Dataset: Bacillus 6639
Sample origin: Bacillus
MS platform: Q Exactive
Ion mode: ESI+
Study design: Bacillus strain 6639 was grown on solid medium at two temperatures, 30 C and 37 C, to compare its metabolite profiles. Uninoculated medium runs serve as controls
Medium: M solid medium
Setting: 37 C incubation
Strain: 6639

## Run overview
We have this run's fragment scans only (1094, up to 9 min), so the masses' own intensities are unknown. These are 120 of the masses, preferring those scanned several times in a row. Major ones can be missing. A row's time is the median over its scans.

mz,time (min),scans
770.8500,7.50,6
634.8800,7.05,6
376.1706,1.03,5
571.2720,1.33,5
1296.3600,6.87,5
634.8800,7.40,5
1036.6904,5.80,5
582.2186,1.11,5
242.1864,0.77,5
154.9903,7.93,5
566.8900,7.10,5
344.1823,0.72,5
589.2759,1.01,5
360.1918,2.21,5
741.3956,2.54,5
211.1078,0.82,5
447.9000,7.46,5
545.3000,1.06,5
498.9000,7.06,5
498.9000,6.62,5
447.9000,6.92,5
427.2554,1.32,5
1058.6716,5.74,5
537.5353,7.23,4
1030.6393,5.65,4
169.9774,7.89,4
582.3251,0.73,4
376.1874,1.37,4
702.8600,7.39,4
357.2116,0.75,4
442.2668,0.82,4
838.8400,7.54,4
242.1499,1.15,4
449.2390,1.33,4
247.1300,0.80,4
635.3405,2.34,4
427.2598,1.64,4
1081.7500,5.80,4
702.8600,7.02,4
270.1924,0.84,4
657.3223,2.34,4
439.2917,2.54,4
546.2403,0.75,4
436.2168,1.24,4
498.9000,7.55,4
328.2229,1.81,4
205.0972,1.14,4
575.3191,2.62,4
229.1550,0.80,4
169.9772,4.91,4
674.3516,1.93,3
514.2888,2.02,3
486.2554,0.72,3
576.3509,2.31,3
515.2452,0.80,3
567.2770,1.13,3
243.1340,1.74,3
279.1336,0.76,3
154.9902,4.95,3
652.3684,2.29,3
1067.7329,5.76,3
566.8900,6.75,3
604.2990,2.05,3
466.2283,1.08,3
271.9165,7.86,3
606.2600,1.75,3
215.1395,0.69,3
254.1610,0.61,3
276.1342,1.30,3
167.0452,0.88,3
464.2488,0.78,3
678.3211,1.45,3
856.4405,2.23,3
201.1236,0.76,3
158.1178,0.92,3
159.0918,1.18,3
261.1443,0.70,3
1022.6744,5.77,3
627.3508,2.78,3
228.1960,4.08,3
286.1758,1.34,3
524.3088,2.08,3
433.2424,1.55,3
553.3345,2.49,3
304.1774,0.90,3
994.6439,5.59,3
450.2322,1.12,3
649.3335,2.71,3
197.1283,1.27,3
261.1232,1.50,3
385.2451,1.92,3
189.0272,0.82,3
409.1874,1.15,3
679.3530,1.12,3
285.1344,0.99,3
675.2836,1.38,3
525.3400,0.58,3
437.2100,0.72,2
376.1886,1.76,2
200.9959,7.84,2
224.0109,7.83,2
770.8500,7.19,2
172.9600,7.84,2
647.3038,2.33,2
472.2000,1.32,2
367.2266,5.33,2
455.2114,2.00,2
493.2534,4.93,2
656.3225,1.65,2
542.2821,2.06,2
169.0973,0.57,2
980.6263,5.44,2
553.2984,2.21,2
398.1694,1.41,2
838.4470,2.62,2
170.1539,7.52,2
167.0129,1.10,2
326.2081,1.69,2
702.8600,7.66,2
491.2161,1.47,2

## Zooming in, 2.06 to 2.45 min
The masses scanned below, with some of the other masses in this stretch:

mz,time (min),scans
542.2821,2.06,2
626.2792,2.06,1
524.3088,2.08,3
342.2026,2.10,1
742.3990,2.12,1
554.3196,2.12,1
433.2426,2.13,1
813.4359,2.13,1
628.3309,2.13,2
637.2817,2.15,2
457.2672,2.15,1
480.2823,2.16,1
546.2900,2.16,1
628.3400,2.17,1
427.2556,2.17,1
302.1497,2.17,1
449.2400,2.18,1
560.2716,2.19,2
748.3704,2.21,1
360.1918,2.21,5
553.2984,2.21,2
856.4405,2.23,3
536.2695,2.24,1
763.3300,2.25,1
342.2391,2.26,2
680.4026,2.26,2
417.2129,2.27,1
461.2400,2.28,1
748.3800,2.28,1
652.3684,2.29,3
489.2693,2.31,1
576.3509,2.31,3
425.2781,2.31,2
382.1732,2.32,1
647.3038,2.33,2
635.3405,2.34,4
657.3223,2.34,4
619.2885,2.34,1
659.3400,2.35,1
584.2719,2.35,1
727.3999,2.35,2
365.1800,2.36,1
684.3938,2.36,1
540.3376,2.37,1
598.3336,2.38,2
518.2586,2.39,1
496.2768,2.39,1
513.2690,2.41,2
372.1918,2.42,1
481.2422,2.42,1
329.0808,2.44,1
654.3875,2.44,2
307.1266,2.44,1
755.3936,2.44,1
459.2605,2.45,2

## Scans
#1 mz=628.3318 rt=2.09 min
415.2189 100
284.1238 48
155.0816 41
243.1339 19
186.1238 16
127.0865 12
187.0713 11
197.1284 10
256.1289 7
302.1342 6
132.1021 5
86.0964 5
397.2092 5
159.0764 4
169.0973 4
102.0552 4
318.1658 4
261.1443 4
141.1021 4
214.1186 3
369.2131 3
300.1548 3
Ion C27H46N7O10+, likely [M+H]+ of C27H45N7O10; structure open. Confidence 0.97.
Structure candidates for C27H45N7O10 [M+H]+, most likely first: CCC(C)C(NC(=O)C(CCC(=O)O)NC(=O)CNC(=O)C1CCCN1C(=O)C(NC(=O)C(N)CC(N)=O)C(C)C)C(=O)O (in silico), p=0.08; CC(C)CC(NC(=O)C(CCC(=O)O)NC(=O)CNC(=O)C1CCCN1C(=O)C(NC(=O)C(N)CC(N)=O)C(C)C)C(=O)O (in silico), p=0.03; something else, p=0.89
Annotated peaks: 86.0964 = C5H12N+; 102.0552 = C4H8NO2+; 127.0865 = C6H11N2O+; 132.1021 = C6H14NO2+; 155.0816 = C7H11N2O2+; 159.0764 = C6H11N2O3+; 169.0973 = C8H13N2O2+; 186.1238 = C8H16N3O2+; 187.0713 = C7H11N2O4+; 197.1284 = C10H17N2O2+; 243.1339 = C11H19N2O4+; 256.1289 = C11H18N3O4+; 284.1238 = C12H18N3O5+; 302.1342 = C12H20N3O6+; 318.1658 = C13H24N3O6+; 397.2092 = C18H29N4O6+; 415.2189 = C18H31N4O7+

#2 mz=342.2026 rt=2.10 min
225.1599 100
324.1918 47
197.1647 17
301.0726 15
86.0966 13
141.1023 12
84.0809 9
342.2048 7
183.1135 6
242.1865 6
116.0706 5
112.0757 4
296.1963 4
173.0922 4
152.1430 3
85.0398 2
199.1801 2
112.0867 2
Ion C16H28N3O5+, likely [M+H]+ of C16H27N3O5; structure open. Confidence 0.88.
Annotated peaks: 84.0809 = C5H10N+; 86.0966 = C5H12N+; 112.0757 = C6H10NO+; 116.0706 = C5H10NO2+; 141.1023 = C7H13N2O+; 183.1135 = C9H15N2O2+ loss of C7H13NO3; 197.1647 = C11H21N2O+ loss of C5H7NO4; 225.1599 = C12H21N2O2+ loss of C4H7NO3; 242.1865 = C12H24N3O2+ loss of C4H4O3; 296.1963 = C15H26N3O3+ loss of CH2O2; 324.1918 = C16H26N3O4+ loss of H2O; 342.2048 = C16H28N3O5+ (precursor)

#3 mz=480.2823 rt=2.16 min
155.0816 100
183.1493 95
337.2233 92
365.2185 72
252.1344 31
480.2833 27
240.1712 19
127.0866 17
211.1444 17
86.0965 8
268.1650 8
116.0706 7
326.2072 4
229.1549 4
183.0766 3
Tentatively CCC(C)C(NC(=O)C1CCCN1C(=O)CNC(=O)C1CCCN1)C(=O)N1CCCC1C(=O)O or a related isomer (C23H37N5O6, [M+H]+). Confidence 0.57. Likely class: Polypeptides.
Annotated peaks: 86.0965 = C5H12N+; 116.0706 = C5H10NO2+; 127.0866 = C6H11N2O+; 155.0816 = C7H11N2O2+; 183.1493 = C10H19N2O+; 211.1444 = C11H19N2O2+; 240.1712 = C12H22N3O2+; 252.1344 = C12H18N3O3+; 268.1650 = C13H22N3O3+; 337.2233 = C17H29N4O3+ loss of C6H9NO3; 365.2185 = C18H29N4O4+ loss of C5H9NO2; 480.2833 = C23H38N5O6+ (precursor)

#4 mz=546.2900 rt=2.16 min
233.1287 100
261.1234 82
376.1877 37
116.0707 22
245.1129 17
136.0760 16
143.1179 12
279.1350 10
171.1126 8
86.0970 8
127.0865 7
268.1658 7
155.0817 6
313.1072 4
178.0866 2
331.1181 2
Tentatively CC(N)C(=O)NC(C(=O)N1CCCC1C(=O)NC(Cc1ccc(O)cc1)C(=O)N1CCCC1C(=O)O)C(C)C or a related isomer (C27H39N5O7, [M+H]+). Confidence 0.61.
Annotated peaks: 86.0970 = C5H12N+; 116.0707 = C5H10NO2+; 127.0865 = C6H11N2O+; 136.0760 = C8H10NO+; 143.1179 = C7H15N2O+; 155.0817 = C7H11N2O2+; 171.1126 = C8H15N2O2+; 233.1287 = C13H17N2O2+; 245.1129 = C10H17N2O5+; 261.1234 = C14H17N2O3+; 268.1658 = C13H22N3O3+; 279.1350 = C14H19N2O4+; 313.1072 = C18H17O5+; 376.1877 = C19H26N3O5+ loss of C8H14N2O2

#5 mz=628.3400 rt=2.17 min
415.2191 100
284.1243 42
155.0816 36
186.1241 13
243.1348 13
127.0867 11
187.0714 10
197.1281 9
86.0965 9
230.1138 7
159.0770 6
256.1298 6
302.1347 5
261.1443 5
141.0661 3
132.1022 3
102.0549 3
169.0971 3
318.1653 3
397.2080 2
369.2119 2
By mass alone: 155.0816 C7H11N2O2+, 127.0867 C6H11N2O+, 86.0965 C5H12N+.

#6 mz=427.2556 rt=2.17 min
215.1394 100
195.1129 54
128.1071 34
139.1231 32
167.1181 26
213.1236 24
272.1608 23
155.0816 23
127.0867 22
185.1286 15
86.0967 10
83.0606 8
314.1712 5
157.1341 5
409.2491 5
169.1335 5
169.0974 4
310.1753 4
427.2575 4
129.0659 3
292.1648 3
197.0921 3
Ion C20H35N4O6+, likely [M+H]+ of C20H34N4O6; structure open. Confidence 0.82.
Annotated peaks: 83.0606 = C4H7N2+; 86.0967 = C5H12N+; 127.0867 = C6H11N2O+; 128.1071 = C7H14NO+; 139.1231 = C8H15N2+; 155.0816 = C7H11N2O2+; 157.1341 = C8H17N2O+; 167.1181 = C9H15N2O+; 169.0974 = C8H13N2O2+; 169.1335 = C9H17N2O+; 185.1286 = C9H17N2O2+; 195.1129 = C10H15N2O2+; 213.1236 = C10H17N2O3+; 215.1394 = C10H19N2O3+; 272.1608 = C12H22N3O4+ loss of C8H13NO2; 310.1753 = C15H24N3O4+ loss of C5H11NO2; 314.1712 = C14H24N3O5+ loss of C6H11NO; 427.2575 = C20H35N4O6+ (precursor)

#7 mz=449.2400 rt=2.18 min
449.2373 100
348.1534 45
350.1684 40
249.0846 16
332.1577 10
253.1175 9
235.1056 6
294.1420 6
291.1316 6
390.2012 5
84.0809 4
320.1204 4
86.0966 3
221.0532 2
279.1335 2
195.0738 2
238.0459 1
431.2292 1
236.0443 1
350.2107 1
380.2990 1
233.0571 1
By mass alone: 86.0966 C5H12N+, 84.0809 C5H10N+.

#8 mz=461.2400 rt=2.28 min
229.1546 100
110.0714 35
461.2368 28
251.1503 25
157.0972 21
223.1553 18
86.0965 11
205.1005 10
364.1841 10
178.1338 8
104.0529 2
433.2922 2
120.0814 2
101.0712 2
By mass alone: 157.0972 C7H13N2O2+, 110.0714 C5H8N3+, 86.0965 C5H12N+. Possible markers: 110.0714 (histidine immonium). Tentative formulas, best first: C23H33N4O6+ 0.10.

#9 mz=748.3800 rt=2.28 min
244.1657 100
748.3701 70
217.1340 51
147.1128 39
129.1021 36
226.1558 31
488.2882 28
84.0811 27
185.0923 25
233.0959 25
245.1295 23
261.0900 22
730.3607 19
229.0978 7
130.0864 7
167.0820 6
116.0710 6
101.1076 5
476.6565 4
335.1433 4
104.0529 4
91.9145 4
By mass alone: 147.1128 C6H15N2O2+, 130.0864 C6H12NO2+, 116.0710 C5H10NO2+, 84.0811 C5H10N+. Possible markers: 84.0811 (lysine or pipecolate immonium).

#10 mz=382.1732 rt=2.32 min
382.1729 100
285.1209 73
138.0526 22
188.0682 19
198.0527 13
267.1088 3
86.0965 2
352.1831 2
[M+Na]+ of C19H25N3O4; probably Pro-Phe-Pro, O=C(NC(Cc1ccccc1)C(=O)N1CCCC1C(=O)O)C1CCCN1 or a near isomer. Confidence 0.72.
Annotated peaks: 138.0526 = C5H9NNaO2+; 188.0682 = C9H11NNaO2+ loss of C10H14N2O2; 198.0527 = C10H9NNaO2+ loss of C9H16N2O2; 285.1209 = C14H18N2NaO3+ loss of C5H7NO; 382.1729 = C19H25N3NaO4+ (precursor)

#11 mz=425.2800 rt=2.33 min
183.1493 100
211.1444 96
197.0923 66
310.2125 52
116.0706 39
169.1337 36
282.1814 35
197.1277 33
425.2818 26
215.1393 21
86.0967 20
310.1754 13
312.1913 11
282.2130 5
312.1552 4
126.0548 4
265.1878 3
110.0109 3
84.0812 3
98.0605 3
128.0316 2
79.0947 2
By mass alone: 169.1337 C9H17N2O+, 116.0706 C5H10NO2+, 86.0967 C5H12N+. Possible markers: 86.0967 (leucine or isoleucine immonium). Tentative formulas, best first: C26H37N2O3+ 0.50.

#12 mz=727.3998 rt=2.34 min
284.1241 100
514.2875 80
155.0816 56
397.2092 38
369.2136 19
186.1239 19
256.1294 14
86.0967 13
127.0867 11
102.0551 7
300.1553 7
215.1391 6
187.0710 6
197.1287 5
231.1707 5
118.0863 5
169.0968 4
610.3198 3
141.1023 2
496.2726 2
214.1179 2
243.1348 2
Ion C32H55N8O11+, likely [M+H]+ of C32H54N8O11; structure open. Confidence 0.95. Likely class: Carboxylic acids and derivatives.
Structure candidates for C32H54N8O11 [M+H]+, most likely first: CCC(C)C(NC(=O)C(CCC(=O)O)NC(=O)CNC(=O)C1CCCN1C(=O)C(NC(=O)C(N)CC(N)=O)C(C)C)C(=O)NC(C(=O)O)C(C)C (in silico), p=0.08; CC(C)CC(NC(=O)C(CCC(=O)O)NC(=O)CNC(=O)C1CCCN1C(=O)C(NC(=O)C(N)CC(N)=O)C(C)C)C(=O)NC(C(=O)O)C(C)C (in silico), p=0.03; something else, p=0.89
Annotated peaks: 86.0967 = C5H12N+; 102.0551 = C4H8NO2+; 118.0863 = C5H12NO2+; 127.0867 = C6H11N2O+; 155.0816 = C7H11N2O2+; 169.0968 = C8H13N2O2+; 186.1239 = C8H16N3O2+; 187.0710 = C7H11N2O4+; 197.1287 = C10H17N2O2+; 215.1391 = C10H19N2O3+; 231.1707 = C11H23N2O3+; 284.1241 = C12H18N3O5+; 300.1553 = C13H22N3O5+; 514.2875 = C23H40N5O8+

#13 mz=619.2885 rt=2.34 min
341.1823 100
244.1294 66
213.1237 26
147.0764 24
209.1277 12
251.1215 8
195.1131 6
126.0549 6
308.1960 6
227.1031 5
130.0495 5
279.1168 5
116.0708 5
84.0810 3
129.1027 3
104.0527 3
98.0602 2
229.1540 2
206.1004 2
Ion C29H43N6O7S+, likely [M+H]+ of C29H42N6O7S; structure open. Confidence 0.96. Likely class: Polypeptides.
Structure candidates for C29H42N6O7S [M+H]+, most likely first: CSCCC(N)C(=O)NC(Cc1ccccc1)C(=O)N1CCCC1C(=O)N1CCCC1C(=O)NC(CCC(N)=O)C(=O)O (in silico), p=0.22; something else, p=0.78
Annotated peaks: 116.0708 = C5H10NO2+; 126.0549 = C6H8NO2+; 130.0495 = C5H8NO3+; 147.0764 = C5H11N2O3+; 195.1131 = C10H15N2O2+; 209.1277 = C11H17N2O2+; 213.1237 = C10H17N2O3+; 244.1294 = C10H18N3O4+; 251.1215 = C13H19N2OS+; 341.1823 = C15H25N4O5+

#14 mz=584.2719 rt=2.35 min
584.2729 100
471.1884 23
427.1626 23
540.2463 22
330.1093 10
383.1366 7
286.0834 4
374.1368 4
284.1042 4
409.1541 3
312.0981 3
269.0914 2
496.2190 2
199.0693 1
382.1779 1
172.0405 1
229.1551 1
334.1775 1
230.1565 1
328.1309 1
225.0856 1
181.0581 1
Ion C24H43N5NaO8S+, likely [M+Na]+ of C24H43N5O8S; structure open. Confidence 0.98.
Annotated peaks: 172.0405 = C5H11NNaO2S+; 199.0693 = C6H12N2NaO4+; 229.1551 = C11H21N2O3+; 230.1565 = C12H24NOS+; 471.1884 = C18H32N4NaO7S+ loss of C6H11NO; 496.2190 = C20H35N5NaO6S+ loss of C4H8O2; 584.2729 = C24H43N5NaO8S+ (precursor)

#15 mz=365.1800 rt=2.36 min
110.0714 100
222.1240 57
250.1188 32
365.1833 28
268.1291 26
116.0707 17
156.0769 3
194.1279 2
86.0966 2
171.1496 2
Ion C17H25N4O5+, likely [M+H]+ of C17H24N4O5; structure open. Confidence 0.92.
Annotated peaks: 110.0714 = C5H8N3+; 116.0707 = C5H10NO2+; 222.1240 = C11H16N3O2+ loss of C6H9NO3; 250.1188 = C12H16N3O3+ loss of C5H9NO2; 268.1291 = C12H18N3O4+ loss of C5H7NO; 365.1833 = C17H25N4O5+ (precursor)

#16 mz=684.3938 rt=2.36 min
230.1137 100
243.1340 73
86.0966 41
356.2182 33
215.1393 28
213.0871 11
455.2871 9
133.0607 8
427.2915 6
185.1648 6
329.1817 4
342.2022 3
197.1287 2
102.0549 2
Ion C31H54N7O10+, likely [M+H]+ of C31H53N7O10; structure open. Confidence 0.97.
Annotated peaks: 86.0966 = C5H12N+; 133.0607 = C4H9N2O3+; 185.1648 = C10H21N2O+; 213.0871 = C9H13N2O4+; 215.1393 = C10H19N2O3+; 230.1137 = C9H16N3O4+; 243.1340 = C11H19N2O4+

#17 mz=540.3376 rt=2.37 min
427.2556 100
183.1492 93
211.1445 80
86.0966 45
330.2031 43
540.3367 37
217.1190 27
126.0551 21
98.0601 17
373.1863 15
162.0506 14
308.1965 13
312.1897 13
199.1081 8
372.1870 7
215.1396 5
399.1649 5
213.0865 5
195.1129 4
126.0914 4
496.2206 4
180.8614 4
Ion C26H46N5O7+, likely [M+H]+ of C26H45N5O7; structure open. Confidence 0.97.
Structure candidates for C26H45N5O7 [M+H]+, most likely first: CCC(C)C(N)C(=O)N1CCCC1C(=O)N1CCCC1C(=O)NC(CC(C)C)C(=O)NC(C(=O)O)C(C)O, p=0.46; CCC(C)C(N)C(=O)N1CCCC1C(=O)N1CCCC1C(=O)NC(C(=O)NC(C(=O)O)C(C)O)C(C)CC (in silico), p=0.04; CC(C)CC(N)C(=O)N1CCCC1C(=O)N1CCCC1C(=O)NC(CC(C)C)C(=O)NC(C(=O)O)C(C)O (in silico), p=0.03; something else, p=0.47
Annotated peaks: 86.0966 = C5H12N+; 98.0601 = C5H8NO+; 126.0551 = C6H8NO2+; 162.0506 = C4H8N3O4+; 183.1492 = C10H19N2O+; 195.1129 = C10H15N2O2+; 199.1081 = C9H15N2O3+; 211.1445 = C11H19N2O2+; 213.0865 = C9H13N2O4+; 215.1396 = C10H19N2O3+; 217.1190 = C9H17N2O4+; 308.1965 = C16H26N3O3+; 330.2031 = C15H28N3O5+; 372.1870 = C15H26N5O6+ loss of C11H20O; 373.1863 = C16H27N3O7+•; 427.2556 = C20H35N4O6+ loss of C6H11NO; 540.3367 = C26H46N5O7+ (precursor)

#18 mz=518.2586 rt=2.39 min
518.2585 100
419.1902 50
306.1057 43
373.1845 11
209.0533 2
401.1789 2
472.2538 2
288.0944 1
Ion C23H37N5NaO7+, likely [M+Na]+ of C23H37N5O7; structure open. Confidence 0.98.
Structure candidates for C23H37N5O7 [M+Na]+, most likely first: CCC(C)C(NC(=O)C1CCCN1C(=O)CNC(=O)C1CCC(=O)N1)C(=O)NC(C(=O)O)C(C)C (in silico), p=0.15; CC(C)CC(NC(=O)C1CCCN1C(=O)CNC(=O)C1CCC(=O)N1)C(=O)NC(C(=O)O)C(C)C (in silico), p=0.07; something else, p=0.78
Annotated peaks: 209.0533 = C7H10N2NaO4+; 373.1845 = C17H26N4NaO4+ loss of C6H11NO3; 419.1902 = C18H28N4NaO6+ loss of C5H9NO; 518.2585 = C23H37N5NaO7+ (precursor)

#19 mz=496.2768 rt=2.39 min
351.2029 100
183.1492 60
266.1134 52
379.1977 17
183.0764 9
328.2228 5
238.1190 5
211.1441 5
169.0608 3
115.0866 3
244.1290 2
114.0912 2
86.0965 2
Appears at about the same time as scan 18, and together they fit one molecule, C23H37N5O7, as [M+Na]+ there and [M+H]+ here. The ion is then C23H38N5O7+.
Structure candidates for C23H37N5O7 [M+H]+, most likely first: CCC(C)C(NC(=O)C1CCCN1C(=O)CNC(=O)C1CCC(=O)N1)C(=O)NC(C(=O)O)C(C)C (in silico), p=0.15; CC(C)CC(NC(=O)C1CCCN1C(=O)CNC(=O)C1CCC(=O)N1)C(=O)NC(C(=O)O)C(C)C (in silico), p=0.04; something else, p=0.81
Annotated peaks: 183.0764 = C8H11N2O3+; 183.1492 = C10H19N2O+; 211.1441 = C11H19N2O2+; 238.1190 = C11H16N3O3+; 266.1134 = C12H16N3O4+; 328.2228 = C16H30N3O4+ loss of C7H8N2O3; 351.2029 = C17H27N4O4+ loss of C6H11NO3; 379.1977 = C18H27N4O5+ loss of C5H11NO2

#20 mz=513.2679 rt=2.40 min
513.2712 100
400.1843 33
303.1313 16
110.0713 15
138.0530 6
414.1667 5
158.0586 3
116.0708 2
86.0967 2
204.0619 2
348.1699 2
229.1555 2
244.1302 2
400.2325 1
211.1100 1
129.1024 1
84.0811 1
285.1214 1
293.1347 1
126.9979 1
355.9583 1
Ion C25H38N4NaO6+, likely [M+Na]+ of C25H38N4O6; structure open. A better scan would help confirm this. Confidence 0.86.
Structure candidates for C25H38N4O6 [M+Na]+, most likely first: tyrosyl-l-valyl-l-prolyl-l-leucine, CC(C)CC(NC(=O)C1CCCN1C(=O)C(NC(=O)C(N)Cc1ccc(O)cc1)C(C)C)C(=O)O, p=0.16; something else, p=0.84
Annotated peaks: 86.0967 = C5H12N+; 110.0713 = C5H8N3+; 116.0708 = C5H10NO2+; 138.0530 = C5H9NNaO2+; 204.0619 = C6H10N3O5+; 400.1843 = C19H27N3NaO5+ loss of C6H11NO; 513.2712 = C25H38N4NaO6+ (precursor)

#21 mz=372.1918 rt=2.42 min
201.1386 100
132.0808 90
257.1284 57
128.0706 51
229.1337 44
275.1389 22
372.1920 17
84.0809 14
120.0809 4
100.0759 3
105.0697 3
Ion C20H26N3O4+, likely [M+H]+ of C20H25N3O4; structure open. Confidence 0.97.
Annotated peaks: 84.0809 = C5H10N+; 128.0706 = C6H10NO2+; 132.0808 = C9H10N+; 201.1386 = C13H17N2+ loss of C7H9NO4; 229.1337 = C14H17N2O+ loss of C6H9NO3; 257.1284 = C15H17N2O2+ loss of C5H9NO2; 275.1389 = C15H19N2O3+ loss of C5H7NO; 372.1920 = C20H26N3O4+ (precursor)

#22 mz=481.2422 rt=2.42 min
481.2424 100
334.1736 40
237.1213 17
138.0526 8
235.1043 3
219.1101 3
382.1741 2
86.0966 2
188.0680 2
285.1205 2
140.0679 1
Ion C24H34N4NaO5+, likely [M+Na]+ of C24H34N4O5; structure open. Confidence 0.99.
Structure candidates for C24H34N4O5 [M+Na]+, most likely first: CC(C)C(N)C(=O)N1CCCC1C(=O)N1CCCC1C(=O)NC(Cc1ccccc1)C(=O)O (in silico), p=0.22; something else, p=0.78
Annotated peaks: 86.0966 = C5H12N+; 138.0526 = C5H9NNaO2+; 188.0680 = C9H11NNaO2+; 219.1101 = C10H16N2NaO2+; 237.1213 = C10H18N2NaO3+; 334.1736 = C15H25N3NaO4+ loss of C9H9NO; 382.1741 = C19H25N3NaO4+ loss of C5H9NO; 481.2424 = C24H34N4NaO5+ (precursor)

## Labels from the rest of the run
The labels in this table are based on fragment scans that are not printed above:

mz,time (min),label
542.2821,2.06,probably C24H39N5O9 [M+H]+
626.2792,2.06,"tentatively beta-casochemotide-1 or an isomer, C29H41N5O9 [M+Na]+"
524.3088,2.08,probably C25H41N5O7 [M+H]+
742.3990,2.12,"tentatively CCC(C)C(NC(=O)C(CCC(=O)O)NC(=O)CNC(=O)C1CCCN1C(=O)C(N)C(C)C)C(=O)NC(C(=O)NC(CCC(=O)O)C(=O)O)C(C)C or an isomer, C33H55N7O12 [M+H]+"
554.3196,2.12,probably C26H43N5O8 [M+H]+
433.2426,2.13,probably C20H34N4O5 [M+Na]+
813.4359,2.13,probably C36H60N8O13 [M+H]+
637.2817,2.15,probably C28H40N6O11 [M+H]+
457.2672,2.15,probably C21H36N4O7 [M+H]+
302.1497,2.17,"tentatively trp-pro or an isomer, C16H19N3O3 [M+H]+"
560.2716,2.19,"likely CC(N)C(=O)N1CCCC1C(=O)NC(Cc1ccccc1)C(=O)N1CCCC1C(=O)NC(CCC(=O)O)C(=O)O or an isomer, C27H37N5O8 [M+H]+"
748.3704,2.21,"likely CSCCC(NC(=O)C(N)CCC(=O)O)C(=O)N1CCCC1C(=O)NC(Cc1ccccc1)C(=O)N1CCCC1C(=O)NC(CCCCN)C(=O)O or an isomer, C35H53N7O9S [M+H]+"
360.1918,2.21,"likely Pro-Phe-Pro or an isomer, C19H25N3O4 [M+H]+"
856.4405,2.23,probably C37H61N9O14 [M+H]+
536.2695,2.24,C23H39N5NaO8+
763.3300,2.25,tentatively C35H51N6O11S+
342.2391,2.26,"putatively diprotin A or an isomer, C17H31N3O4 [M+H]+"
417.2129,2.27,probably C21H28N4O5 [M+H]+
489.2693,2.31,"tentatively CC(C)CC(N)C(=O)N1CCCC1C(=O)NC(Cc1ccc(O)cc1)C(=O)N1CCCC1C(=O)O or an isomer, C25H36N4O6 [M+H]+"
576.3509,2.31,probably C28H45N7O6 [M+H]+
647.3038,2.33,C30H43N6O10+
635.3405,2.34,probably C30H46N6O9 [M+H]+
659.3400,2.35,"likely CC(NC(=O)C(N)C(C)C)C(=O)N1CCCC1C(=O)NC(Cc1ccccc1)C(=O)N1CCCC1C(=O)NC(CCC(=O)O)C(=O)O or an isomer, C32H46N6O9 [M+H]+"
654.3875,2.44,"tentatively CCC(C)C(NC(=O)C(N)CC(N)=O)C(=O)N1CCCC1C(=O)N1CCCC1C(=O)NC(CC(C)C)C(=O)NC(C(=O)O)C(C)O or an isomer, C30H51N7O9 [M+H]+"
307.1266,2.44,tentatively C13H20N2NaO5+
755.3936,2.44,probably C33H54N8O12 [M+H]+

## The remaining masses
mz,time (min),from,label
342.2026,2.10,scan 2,probably C16H27N3O5 [M+H]+
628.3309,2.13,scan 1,probably C27H45N7O10 [M+H]+
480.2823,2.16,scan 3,"tentatively CCC(C)C(NC(=O)C1CCCN1C(=O)CNC(=O)C1CCCN1)C(=O)N1CCCC1C(=O)O or an isomer, C23H37N5O6 [M+H]+"
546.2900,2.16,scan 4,"tentatively CC(N)C(=O)NC(C(=O)N1CCCC1C(=O)NC(Cc1ccc(O)cc1)C(=O)N1CCCC1C(=O)O)C(C)C or an isomer, C27H39N5O7 [M+H]+"
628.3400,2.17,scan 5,unassigned
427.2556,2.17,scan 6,probably C20H34N4O6 [M+H]+
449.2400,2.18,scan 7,unassigned
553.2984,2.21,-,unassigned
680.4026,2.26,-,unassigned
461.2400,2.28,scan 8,unassigned
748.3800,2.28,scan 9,unassigned
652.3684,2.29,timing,probably [M+NH4]+ of the molecule that gives 635.3405 (C30H46N6O9)
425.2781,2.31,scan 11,unassigned
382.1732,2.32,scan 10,"likely Pro-Phe-Pro or an isomer, C19H25N3O4 [M+Na]+"
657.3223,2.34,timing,probably [M+Na]+ of the molecule that gives 635.3405 (C30H46N6O9)
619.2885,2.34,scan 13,probably C29H42N6O7S [M+H]+
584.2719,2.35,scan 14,probably C24H43N5O8S [M+Na]+
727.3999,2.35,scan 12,probably C32H54N8O11 [M+H]+
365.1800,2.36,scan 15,probably C17H24N4O5 [M+H]+
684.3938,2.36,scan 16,probably C31H53N7O10 [M+H]+
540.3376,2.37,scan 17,probably C26H45N5O7 [M+H]+
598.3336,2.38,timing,probably [M+Na]+ of the molecule that gives 576.3509 (C28H45N7O6)
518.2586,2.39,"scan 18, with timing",probably [M+Na]+ of the molecule that gives 496.2768 (C23H37N5O7)
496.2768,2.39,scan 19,probably C23H37N5O7 [M+H]+
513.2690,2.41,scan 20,probably C25H38N4O6 [M+Na]+
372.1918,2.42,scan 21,probably C20H25N3O4 [M+H]+
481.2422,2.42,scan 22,probably C24H34N4O5 [M+Na]+
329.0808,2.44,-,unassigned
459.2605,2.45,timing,probably [M+H]+ of the molecule that gives 481.2422 (C24H34N4O5)

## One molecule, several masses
- At 2.31 min, 2 masses probably come from one molecule, C28H45N7O6: 576.3509 [M+H]+ and 598.3336 [M+Na]+.
- At 2.34 min, 3 masses probably come from one molecule, C30H46N6O9: 635.3405 [M+H]+, 657.3223 [M+Na]+ and 652.3684 [M+NH4]+.
- At 2.39 min, 2 masses probably come from one molecule, C23H37N5O7: 496.2768 [M+H]+ and 518.2586 [M+Na]+.
- At 2.42 min, 2 masses probably come from one molecule, C24H34N4O5: 481.2422 [M+Na]+ and 459.2605 [M+H]+.